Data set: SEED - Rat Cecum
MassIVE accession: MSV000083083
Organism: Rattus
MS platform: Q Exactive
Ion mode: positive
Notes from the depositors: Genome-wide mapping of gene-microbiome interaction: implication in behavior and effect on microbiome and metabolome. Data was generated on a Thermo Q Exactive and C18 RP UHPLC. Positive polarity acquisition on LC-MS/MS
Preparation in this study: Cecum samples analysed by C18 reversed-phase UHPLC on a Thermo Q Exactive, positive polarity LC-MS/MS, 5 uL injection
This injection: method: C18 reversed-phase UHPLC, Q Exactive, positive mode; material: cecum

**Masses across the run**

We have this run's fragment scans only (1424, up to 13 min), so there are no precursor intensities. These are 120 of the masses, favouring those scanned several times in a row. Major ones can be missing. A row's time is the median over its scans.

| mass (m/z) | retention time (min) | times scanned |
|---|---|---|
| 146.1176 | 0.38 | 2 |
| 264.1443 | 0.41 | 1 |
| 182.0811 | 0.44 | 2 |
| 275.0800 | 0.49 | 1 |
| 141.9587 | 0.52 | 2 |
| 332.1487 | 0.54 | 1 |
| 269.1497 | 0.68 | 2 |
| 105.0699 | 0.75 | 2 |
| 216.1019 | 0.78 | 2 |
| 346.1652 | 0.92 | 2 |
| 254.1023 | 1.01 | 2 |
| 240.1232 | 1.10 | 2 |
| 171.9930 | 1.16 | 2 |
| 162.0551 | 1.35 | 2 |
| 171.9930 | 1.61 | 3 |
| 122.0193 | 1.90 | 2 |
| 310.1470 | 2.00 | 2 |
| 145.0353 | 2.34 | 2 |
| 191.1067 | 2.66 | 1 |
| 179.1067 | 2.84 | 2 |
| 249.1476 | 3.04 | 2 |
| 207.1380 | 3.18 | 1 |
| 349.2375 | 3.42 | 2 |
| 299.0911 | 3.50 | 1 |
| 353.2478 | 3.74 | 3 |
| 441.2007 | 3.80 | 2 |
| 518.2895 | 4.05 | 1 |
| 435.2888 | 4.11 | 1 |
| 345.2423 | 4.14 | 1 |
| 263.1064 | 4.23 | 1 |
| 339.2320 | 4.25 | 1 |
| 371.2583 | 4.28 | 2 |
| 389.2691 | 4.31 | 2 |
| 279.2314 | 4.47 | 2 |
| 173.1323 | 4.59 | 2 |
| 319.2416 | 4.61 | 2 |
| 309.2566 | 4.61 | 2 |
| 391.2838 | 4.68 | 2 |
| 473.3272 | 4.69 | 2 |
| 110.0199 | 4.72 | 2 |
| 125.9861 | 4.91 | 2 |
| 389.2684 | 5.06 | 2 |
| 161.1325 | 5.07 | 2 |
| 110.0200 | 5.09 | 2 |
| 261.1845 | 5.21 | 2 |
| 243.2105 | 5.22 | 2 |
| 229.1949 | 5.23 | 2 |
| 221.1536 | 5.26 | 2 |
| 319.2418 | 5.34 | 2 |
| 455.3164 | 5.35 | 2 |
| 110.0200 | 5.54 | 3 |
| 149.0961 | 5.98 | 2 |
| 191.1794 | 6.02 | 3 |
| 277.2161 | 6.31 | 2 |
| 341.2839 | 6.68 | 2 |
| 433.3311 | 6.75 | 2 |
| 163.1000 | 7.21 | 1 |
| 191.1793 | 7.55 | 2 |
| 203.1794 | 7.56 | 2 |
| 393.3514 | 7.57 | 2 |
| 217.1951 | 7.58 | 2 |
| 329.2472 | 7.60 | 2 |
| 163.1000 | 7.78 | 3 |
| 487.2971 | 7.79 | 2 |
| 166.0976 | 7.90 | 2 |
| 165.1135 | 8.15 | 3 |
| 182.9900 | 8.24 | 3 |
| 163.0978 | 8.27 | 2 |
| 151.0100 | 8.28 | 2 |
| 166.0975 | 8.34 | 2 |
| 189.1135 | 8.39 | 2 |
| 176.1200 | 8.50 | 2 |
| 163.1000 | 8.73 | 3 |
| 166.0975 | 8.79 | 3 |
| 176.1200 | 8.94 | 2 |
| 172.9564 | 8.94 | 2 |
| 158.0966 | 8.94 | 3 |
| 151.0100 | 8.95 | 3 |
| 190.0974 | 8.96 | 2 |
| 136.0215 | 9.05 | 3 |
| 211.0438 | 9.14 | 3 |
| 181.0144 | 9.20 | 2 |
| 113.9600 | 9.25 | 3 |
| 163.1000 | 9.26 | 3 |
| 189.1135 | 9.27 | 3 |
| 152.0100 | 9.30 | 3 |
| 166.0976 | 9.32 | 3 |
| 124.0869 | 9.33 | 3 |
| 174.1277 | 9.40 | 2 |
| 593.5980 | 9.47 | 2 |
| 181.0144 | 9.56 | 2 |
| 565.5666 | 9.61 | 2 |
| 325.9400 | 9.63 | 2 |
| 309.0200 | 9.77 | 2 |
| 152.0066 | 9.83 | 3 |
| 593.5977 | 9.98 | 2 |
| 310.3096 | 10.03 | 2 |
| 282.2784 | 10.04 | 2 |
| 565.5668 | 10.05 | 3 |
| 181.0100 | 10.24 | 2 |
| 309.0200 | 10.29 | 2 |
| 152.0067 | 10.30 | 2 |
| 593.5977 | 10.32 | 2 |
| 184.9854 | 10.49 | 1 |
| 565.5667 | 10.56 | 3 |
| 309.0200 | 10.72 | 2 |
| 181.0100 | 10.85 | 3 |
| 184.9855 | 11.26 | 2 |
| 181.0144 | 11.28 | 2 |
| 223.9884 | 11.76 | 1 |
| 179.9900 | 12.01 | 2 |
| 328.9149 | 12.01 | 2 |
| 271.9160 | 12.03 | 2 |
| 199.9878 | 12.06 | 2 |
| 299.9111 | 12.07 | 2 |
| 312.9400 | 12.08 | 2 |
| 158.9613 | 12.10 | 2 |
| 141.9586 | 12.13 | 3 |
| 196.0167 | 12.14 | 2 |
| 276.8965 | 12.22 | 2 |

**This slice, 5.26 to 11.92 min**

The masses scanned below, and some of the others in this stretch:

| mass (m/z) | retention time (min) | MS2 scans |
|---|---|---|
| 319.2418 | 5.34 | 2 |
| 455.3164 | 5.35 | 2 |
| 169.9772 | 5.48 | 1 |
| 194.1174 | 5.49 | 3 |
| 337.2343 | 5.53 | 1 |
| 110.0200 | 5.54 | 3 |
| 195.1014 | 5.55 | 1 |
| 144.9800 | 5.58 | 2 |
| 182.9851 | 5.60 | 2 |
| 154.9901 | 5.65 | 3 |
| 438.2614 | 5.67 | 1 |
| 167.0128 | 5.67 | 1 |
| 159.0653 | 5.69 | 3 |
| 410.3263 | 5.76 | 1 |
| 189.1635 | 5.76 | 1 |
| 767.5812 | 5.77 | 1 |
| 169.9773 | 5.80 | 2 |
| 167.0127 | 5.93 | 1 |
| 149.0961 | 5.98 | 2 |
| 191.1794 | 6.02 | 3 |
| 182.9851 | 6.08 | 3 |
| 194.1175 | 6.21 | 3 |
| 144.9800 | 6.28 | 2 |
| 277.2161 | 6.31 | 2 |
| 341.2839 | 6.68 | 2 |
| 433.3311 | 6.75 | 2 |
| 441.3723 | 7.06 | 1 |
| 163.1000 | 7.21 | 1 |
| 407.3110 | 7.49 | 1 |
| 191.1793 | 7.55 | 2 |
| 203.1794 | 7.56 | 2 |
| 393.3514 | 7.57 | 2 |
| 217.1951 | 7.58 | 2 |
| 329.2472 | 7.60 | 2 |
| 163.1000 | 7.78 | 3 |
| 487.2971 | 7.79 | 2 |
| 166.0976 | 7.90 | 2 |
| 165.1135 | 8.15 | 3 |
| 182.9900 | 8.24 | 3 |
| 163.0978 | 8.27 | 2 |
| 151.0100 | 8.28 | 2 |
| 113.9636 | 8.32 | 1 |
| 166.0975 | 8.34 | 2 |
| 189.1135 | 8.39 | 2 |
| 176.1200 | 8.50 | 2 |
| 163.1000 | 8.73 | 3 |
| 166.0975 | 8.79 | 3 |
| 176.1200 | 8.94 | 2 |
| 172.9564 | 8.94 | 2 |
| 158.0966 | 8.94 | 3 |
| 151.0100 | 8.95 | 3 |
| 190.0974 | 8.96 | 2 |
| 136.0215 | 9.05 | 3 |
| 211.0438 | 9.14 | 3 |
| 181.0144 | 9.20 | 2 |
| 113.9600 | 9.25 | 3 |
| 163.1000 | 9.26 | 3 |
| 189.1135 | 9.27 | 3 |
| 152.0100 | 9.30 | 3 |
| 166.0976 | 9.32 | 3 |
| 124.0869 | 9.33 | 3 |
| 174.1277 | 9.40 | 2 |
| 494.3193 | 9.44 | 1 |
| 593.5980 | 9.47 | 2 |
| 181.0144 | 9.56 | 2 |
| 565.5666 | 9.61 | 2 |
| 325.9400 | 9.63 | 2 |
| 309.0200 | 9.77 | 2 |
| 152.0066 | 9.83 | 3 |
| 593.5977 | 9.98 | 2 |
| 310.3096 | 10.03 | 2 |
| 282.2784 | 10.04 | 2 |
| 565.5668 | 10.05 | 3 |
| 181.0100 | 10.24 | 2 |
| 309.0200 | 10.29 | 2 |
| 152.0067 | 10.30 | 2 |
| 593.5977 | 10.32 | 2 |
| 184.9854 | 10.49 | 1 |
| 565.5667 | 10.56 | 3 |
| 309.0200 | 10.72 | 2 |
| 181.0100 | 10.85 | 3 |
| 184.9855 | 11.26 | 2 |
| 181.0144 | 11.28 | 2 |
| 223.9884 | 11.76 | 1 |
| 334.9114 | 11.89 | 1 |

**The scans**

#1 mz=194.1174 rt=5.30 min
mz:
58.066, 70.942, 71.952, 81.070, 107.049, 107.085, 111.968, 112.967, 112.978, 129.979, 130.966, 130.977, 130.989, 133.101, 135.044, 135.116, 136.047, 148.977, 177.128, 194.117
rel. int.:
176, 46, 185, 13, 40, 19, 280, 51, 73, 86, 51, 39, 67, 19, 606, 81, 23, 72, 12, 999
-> Ion C11H16NO2+, likely [M]+ of C11H16NO2; structure open. Estimated probability 0.73.
Ranked candidates for C11H16NO2 [M]+: (4-carboxyphenyl)methyl-trimethylazanium, C[N+](C)(C)Cc1ccc(C(=O)O)cc1 53%; not listed 47%
Annotated peaks: 194.117 C11H16NO2+ precursor; 135.116 C10H15+; 135.044 C8H7O2+; 107.049 C7H7O+; 58.066 C3H8N+

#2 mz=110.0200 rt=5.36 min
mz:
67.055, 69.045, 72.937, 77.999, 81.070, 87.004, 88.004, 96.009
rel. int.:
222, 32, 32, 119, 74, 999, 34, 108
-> Likely inorganic or metal-containing ion. A better scan would help confirm this. Estimated probability 0.90.

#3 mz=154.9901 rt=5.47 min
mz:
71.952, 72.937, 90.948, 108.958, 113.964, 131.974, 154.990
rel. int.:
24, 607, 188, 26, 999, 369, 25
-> Likely inorganic or metal-containing ion. Estimated probability 0.80.

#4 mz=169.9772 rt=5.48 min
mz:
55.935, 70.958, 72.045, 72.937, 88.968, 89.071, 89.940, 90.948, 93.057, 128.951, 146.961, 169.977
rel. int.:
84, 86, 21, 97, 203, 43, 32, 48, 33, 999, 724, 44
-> Likely inorganic or metal-containing ion. Estimated probability 0.80.

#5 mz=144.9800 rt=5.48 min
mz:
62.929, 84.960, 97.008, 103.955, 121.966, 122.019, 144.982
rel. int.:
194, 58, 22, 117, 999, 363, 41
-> Likely inorganic or metal-containing ion. Estimated probability 0.80.

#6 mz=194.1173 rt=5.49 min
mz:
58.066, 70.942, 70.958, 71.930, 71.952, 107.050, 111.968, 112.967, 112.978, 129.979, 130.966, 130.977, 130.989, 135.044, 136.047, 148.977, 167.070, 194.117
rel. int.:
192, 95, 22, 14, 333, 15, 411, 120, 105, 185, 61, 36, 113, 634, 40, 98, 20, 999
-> Ion C11H16NO2+, likely [M]+ of C11H16NO2; structure open.

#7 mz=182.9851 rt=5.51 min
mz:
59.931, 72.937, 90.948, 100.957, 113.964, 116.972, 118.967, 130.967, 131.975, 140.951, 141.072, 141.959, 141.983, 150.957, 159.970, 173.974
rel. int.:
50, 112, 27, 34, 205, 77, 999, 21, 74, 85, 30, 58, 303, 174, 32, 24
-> Likely inorganic or metal-containing ion. Estimated probability 0.80.

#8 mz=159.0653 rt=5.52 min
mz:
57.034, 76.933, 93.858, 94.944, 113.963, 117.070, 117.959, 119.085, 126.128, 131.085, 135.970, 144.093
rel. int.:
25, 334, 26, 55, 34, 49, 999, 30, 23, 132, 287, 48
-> Likely inorganic or metal-containing ion. Estimated probability 0.80.

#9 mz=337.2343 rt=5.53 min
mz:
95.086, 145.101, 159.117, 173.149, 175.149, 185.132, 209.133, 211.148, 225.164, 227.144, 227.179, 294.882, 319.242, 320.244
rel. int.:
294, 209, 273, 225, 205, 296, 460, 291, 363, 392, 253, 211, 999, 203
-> By mass alone: 95.086 C7H11+.

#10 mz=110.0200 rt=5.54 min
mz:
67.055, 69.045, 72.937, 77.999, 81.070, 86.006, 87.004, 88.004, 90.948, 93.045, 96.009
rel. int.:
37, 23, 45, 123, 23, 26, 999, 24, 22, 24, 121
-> Likely inorganic or metal-containing ion. A better scan would help confirm this. Estimated probability 0.90.

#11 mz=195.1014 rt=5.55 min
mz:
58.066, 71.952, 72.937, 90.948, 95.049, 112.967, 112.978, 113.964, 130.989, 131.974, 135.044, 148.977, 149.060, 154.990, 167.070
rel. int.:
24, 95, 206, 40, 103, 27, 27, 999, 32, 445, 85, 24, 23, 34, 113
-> Ion C11H15O3+, likely [M+H]+ of C11H14O3; structure open. Much of the strong signal is not assigned to this ion.

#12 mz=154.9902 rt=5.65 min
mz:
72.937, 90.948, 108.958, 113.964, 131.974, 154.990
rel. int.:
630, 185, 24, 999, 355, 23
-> Likely inorganic or metal-containing ion. Estimated probability 0.80.

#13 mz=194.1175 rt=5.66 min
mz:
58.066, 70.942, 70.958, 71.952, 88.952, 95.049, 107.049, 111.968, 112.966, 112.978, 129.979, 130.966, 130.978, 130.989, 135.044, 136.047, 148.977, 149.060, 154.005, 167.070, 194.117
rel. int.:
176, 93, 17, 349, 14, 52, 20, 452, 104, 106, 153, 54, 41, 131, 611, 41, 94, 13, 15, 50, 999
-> Ion C11H16NO2+, likely [M]+ of C11H16NO2; structure open.

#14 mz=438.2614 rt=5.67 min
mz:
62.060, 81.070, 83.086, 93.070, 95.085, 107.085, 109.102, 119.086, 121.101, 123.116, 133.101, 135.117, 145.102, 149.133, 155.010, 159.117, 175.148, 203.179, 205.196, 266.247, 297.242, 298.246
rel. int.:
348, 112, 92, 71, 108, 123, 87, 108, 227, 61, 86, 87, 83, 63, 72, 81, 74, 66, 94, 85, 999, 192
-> Lipid: LPE 15:1 (C20H40NO7P, [M+H]+).
Annotated peaks: 297.242 C18H33O3+; 266.247 C17H32NO+; 203.179 C15H23+; 175.148 C13H19+; 159.117 C12H15+; 155.010 C3H8O5P+; 149.133 C11H17+; 145.102 C11H13+; 135.117 C10H15+; 133.101 C10H13+; 123.116 C9H15+; 121.101 C9H13+; 119.086 C9H11+; 109.102 C8H13+; 107.085 C8H11+; 95.085 C7H11+; 93.070 C7H9+; 83.086 C6H11+; 81.070 C6H9+; 62.060 C2H8NO+

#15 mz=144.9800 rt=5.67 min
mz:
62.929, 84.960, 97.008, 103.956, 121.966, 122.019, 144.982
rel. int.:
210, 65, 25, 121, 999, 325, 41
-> Likely inorganic or metal-containing ion. Estimated probability 0.80.

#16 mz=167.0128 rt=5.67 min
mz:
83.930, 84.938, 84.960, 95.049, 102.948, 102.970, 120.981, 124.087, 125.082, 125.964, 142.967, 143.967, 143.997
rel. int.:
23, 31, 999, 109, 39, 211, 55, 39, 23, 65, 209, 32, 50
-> Likely inorganic or metal-containing ion. Estimated probability 0.80.

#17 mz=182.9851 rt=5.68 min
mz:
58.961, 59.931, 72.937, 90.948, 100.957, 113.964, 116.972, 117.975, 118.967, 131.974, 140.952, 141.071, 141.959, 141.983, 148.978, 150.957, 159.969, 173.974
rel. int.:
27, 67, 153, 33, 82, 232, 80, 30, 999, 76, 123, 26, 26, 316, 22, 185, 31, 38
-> Likely inorganic or metal-containing ion. Estimated probability 0.80.

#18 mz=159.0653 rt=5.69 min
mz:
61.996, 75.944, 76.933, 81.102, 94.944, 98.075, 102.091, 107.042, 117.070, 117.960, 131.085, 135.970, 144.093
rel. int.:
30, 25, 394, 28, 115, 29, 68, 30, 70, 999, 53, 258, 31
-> Likely inorganic or metal-containing ion. Estimated probability 0.80.

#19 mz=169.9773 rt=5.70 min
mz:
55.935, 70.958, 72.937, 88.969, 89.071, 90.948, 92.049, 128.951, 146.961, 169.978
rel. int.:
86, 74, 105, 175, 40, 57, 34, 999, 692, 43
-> Likely inorganic or metal-containing ion. Estimated probability 0.80.

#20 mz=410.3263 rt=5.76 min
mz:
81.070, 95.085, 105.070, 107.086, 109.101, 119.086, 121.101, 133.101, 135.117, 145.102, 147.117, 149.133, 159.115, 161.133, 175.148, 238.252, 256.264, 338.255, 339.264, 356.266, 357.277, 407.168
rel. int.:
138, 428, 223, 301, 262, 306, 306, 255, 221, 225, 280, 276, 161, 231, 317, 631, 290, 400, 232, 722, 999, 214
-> Ion formula C24H44NO4+; adduct and structure open. Estimated probability 1.00.
Annotated peaks: 256.264 C16H34NO+; 238.252 C16H32N+; 175.148 C13H19+; 161.133 C12H17+; 149.133 C11H17+; 147.117 C11H15+; 145.102 C11H13+; 135.117 C10H15+; 133.101 C10H13+; 121.101 C9H13+; 119.086 C9H11+; 109.101 C8H13+; 107.086 C8H11+; 105.070 C8H9+; 95.085 C7H11+; 81.070 C6H9+

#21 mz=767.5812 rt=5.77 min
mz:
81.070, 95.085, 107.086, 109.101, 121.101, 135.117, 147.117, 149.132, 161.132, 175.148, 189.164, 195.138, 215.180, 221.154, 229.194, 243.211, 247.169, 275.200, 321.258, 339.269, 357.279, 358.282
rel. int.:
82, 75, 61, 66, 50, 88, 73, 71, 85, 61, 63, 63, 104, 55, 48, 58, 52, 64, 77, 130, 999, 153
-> [M+H]+ of C48H78O7; a weak lead is CC(CCC(=O)OC1CCC2(C)C(CCC3C2CC(O)C2(C)C(C(C)CCC(=O)O)CCC32)C1)C1CCC2C3CCC4CC(O)CCC4(C)C3CC(O)C12C or something close to it. Estimated probability 0.51. Class: Steroids and steroid derivatives.
Annotated peaks: 357.279 C24H37O2+; 339.269 C24H35O+; 321.258 C24H33+; 275.200 C18H27O2+; 247.169 C16H23O2+; 243.211 C18H27+; 229.194 C17H25+; 221.154 C14H21O2+; 215.180 C16H23+; 195.138 C12H19O2+; 189.164 C14H21+; 175.148 C13H19+; 161.132 C12H17+; 149.132 C11H17+; 147.117 C11H15+; 135.117 C10H15+; 121.101 C9H13+; 109.101 C8H13+; 107.086 C8H11+; 95.085 C7H11+; 81.070 C6H9+

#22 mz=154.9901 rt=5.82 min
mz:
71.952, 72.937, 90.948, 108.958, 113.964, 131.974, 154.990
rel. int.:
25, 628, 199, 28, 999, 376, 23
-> Likely inorganic or metal-containing ion. Estimated probability 0.80.

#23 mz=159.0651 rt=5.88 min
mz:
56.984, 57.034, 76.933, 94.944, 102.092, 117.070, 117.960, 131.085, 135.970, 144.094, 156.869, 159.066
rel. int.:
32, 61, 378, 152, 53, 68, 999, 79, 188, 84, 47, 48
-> Likely inorganic or metal-containing ion. Estimated probability 0.80.

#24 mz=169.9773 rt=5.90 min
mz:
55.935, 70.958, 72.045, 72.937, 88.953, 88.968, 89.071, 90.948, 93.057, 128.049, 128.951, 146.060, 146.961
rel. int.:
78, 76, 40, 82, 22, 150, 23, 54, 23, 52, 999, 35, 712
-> Likely inorganic or metal-containing ion. Estimated probability 0.80.

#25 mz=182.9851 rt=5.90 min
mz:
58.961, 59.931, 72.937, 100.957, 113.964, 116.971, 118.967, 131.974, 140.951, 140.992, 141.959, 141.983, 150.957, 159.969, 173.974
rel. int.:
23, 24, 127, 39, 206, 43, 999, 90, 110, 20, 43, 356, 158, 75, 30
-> Likely inorganic or metal-containing ion. Estimated probability 0.80.

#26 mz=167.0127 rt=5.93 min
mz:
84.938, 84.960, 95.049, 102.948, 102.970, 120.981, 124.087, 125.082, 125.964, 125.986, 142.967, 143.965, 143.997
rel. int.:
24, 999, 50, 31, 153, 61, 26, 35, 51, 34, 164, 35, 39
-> Likely inorganic or metal-containing ion. Estimated probability 0.80.

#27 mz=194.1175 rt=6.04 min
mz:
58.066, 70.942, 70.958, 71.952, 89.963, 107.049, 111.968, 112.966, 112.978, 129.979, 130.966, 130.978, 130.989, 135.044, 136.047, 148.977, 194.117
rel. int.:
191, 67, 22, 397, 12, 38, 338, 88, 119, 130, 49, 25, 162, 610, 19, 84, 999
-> Ion C11H16NO2+, likely [M]+ of C11H16NO2; structure open.

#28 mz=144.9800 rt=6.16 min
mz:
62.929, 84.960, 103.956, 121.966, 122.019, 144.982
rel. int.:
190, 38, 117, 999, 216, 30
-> Likely inorganic or metal-containing ion. Estimated probability 0.80.

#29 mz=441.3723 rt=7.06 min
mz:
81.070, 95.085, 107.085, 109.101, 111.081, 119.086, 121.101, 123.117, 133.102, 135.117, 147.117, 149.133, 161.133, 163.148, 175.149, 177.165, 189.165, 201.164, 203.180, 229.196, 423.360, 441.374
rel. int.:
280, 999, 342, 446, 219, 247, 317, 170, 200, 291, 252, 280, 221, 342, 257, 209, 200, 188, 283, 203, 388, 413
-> Ion C30H49O2+, likely [M+H]+ of C30H48O2; structure open. Estimated probability 0.82. Class: Prenol lipids.
Ranked candidates: Soyaspongenol C, CC1(C)C=CC2(C)CCC3(C)C(=CCC4C5(C)CCC(O)C(C)(CO)C5CCC43C)C2C1 as [M+H]+ 29%; soyasapogenol B, CC1(C)CC(O)C2(C)CCC3(C)C(=CCC4C5(C)CCC(O)C(C)(CO)C5CCC43C)C2C1 as [M+H-H2O]+ 8%; CC1C(=O)CCC2C1(C)CCC1C2(C)CCC2(C)C3CC(C)(CO)CCC3(CO)CCC12C as [M+H-H2O]+ 3%; not listed 60%
Annotated peaks: 441.374 C30H49O2+ precursor; 423.360 C30H47O+; 203.180 C15H23+; 201.164 C15H21+; 189.165 C14H21+; 177.165 C13H21+; 175.149 C13H19+; 163.148 C12H19+; 161.133 C12H17+; 149.133 C11H17+; 147.117 C11H15+; 135.117 C10H15+; 133.102 C10H13+; 123.117 C9H15+; 121.101 C9H13+; 119.086 C9H11+; 111.081 C7H11O+; 109.101 C8H13+; 107.085 C8H11+; 95.085 C7H11+; 81.070 C6H9+

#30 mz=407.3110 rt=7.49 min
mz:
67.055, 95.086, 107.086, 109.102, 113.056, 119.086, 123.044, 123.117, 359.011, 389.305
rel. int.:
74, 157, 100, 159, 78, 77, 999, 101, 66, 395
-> By mass alone: 123.117 C9H15+, 123.044 C7H7O2+, 119.086 C9H11+, 109.102 C8H13+, 107.086 C8H11+, 95.086 C7H11+, 67.055 C5H7+.

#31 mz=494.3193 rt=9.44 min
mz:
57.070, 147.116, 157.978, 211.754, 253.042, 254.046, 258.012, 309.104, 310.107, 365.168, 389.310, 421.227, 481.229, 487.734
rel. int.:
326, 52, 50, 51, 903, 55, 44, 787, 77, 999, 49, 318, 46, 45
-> By mass alone: 147.116 C11H15+, 57.070 C4H9+. Candidate ion formulas, none certain: C30H44N3OS+ 0.10.

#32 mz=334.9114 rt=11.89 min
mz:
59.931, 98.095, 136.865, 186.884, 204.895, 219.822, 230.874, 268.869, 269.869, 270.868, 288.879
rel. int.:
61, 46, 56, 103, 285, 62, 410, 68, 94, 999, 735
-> Likely inorganic or metal-containing ion. Estimated probability 0.80.

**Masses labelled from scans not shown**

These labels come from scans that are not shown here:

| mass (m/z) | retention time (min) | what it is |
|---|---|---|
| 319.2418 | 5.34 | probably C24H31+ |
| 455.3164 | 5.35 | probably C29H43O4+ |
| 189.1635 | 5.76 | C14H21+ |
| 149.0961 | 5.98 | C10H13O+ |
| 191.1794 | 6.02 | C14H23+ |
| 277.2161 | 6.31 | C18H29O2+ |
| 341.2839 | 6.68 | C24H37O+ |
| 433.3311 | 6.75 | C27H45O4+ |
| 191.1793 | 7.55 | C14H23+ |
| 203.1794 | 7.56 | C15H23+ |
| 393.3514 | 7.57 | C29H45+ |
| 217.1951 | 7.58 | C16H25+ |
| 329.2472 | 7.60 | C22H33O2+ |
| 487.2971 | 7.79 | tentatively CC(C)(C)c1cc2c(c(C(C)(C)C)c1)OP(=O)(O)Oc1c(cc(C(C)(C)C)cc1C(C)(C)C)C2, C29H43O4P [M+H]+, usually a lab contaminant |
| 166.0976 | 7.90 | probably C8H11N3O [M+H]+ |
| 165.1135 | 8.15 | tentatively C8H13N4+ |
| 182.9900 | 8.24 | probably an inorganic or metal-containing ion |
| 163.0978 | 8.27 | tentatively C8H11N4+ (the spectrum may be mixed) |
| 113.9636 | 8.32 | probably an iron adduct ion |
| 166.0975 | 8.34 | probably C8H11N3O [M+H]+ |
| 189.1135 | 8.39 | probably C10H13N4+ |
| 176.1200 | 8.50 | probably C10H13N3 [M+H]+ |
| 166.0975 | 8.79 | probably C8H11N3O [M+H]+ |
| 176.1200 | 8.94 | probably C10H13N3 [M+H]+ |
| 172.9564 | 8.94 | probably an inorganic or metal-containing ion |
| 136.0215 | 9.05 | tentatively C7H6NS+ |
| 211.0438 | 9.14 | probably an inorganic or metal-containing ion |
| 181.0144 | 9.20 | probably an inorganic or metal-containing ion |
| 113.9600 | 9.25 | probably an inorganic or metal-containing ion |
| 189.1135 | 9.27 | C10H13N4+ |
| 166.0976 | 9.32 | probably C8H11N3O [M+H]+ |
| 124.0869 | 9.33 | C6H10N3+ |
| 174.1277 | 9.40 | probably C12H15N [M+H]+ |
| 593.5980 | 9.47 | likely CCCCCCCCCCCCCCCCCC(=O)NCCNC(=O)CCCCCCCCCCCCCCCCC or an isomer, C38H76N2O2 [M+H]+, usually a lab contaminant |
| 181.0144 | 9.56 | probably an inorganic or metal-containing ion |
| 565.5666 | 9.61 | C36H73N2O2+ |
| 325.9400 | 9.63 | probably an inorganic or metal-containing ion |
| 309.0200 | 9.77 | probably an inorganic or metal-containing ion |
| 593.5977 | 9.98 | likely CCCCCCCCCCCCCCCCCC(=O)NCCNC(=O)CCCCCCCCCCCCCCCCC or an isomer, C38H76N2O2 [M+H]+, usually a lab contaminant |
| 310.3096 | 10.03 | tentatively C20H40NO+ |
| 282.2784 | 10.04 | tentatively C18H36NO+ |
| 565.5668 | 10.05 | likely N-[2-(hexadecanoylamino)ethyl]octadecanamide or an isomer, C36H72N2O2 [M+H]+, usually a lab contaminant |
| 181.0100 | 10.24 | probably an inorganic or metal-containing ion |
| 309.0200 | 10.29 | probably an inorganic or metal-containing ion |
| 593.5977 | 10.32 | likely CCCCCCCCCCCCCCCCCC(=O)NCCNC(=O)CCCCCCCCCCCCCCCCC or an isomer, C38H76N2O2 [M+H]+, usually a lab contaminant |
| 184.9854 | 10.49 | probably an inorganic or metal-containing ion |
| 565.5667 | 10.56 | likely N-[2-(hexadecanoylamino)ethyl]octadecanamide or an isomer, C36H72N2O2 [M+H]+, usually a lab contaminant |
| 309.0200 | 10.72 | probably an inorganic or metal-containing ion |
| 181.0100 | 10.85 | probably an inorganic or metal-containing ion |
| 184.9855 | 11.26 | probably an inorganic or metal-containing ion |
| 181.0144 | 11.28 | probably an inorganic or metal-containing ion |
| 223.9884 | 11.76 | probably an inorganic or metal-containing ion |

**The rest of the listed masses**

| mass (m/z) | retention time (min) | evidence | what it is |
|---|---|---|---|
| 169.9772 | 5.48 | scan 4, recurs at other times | probably an inorganic or metal-containing ion (perhaps background, or a peak's tail) |
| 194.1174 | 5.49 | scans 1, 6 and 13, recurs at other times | probably C11H16NO2 [M]+ (perhaps background, or a peak's tail) |
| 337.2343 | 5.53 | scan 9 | unknown |
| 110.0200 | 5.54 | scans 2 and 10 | probably an inorganic or metal-containing ion |
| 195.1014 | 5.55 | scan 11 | probably C11H14O3 [M+H]+ (the spectrum may be mixed) |
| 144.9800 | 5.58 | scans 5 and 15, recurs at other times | probably an inorganic or metal-containing ion (perhaps background, or a peak's tail) |
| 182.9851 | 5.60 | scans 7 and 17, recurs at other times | probably an inorganic or metal-containing ion (perhaps background, or a peak's tail) |
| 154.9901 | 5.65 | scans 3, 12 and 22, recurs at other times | probably an inorganic or metal-containing ion (perhaps background, or a peak's tail) |
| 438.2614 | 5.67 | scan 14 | LPE 15:1, C20H40NO7P [M+H]+ |
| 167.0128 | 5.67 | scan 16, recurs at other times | probably an inorganic or metal-containing ion (perhaps background, or a peak's tail) |
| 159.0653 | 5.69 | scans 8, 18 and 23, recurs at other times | probably an inorganic or metal-containing ion (perhaps background, or a peak's tail) |
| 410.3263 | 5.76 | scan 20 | C24H44NO4+ |
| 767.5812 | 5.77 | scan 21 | tentatively CC(CCC(=O)OC1CCC2(C)C(CCC3C2CC(O)C2(C)C(C(C)CCC(=O)O)CCC32)C1)C1CCC2C3CCC4CC(O)CCC4(C)C3CC(O)C12C or an isomer, C48H78O7 [M+H]+ |
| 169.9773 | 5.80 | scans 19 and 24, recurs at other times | probably an inorganic or metal-containing ion (perhaps background, or a peak's tail) |
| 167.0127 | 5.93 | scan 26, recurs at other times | probably an inorganic or metal-containing ion (perhaps background, or a peak's tail) |
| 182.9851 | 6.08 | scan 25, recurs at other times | probably an inorganic or metal-containing ion (perhaps background, or a peak's tail) |
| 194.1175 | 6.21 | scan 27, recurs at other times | probably C11H16NO2 [M]+ (perhaps background, or a peak's tail) |
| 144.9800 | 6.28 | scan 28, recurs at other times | probably an inorganic or metal-containing ion (perhaps background, or a peak's tail) |
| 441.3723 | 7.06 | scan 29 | probably C30H48O2 [M+H]+ |
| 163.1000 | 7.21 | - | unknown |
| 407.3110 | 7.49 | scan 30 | unknown |
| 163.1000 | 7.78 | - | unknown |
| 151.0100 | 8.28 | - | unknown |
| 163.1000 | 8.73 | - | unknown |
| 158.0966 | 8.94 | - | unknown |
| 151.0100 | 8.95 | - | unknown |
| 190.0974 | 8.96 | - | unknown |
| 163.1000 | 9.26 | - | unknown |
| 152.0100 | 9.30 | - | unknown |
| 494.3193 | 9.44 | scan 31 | unknown |
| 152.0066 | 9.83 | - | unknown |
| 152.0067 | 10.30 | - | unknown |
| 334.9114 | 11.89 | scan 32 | probably an inorganic or metal-containing ion |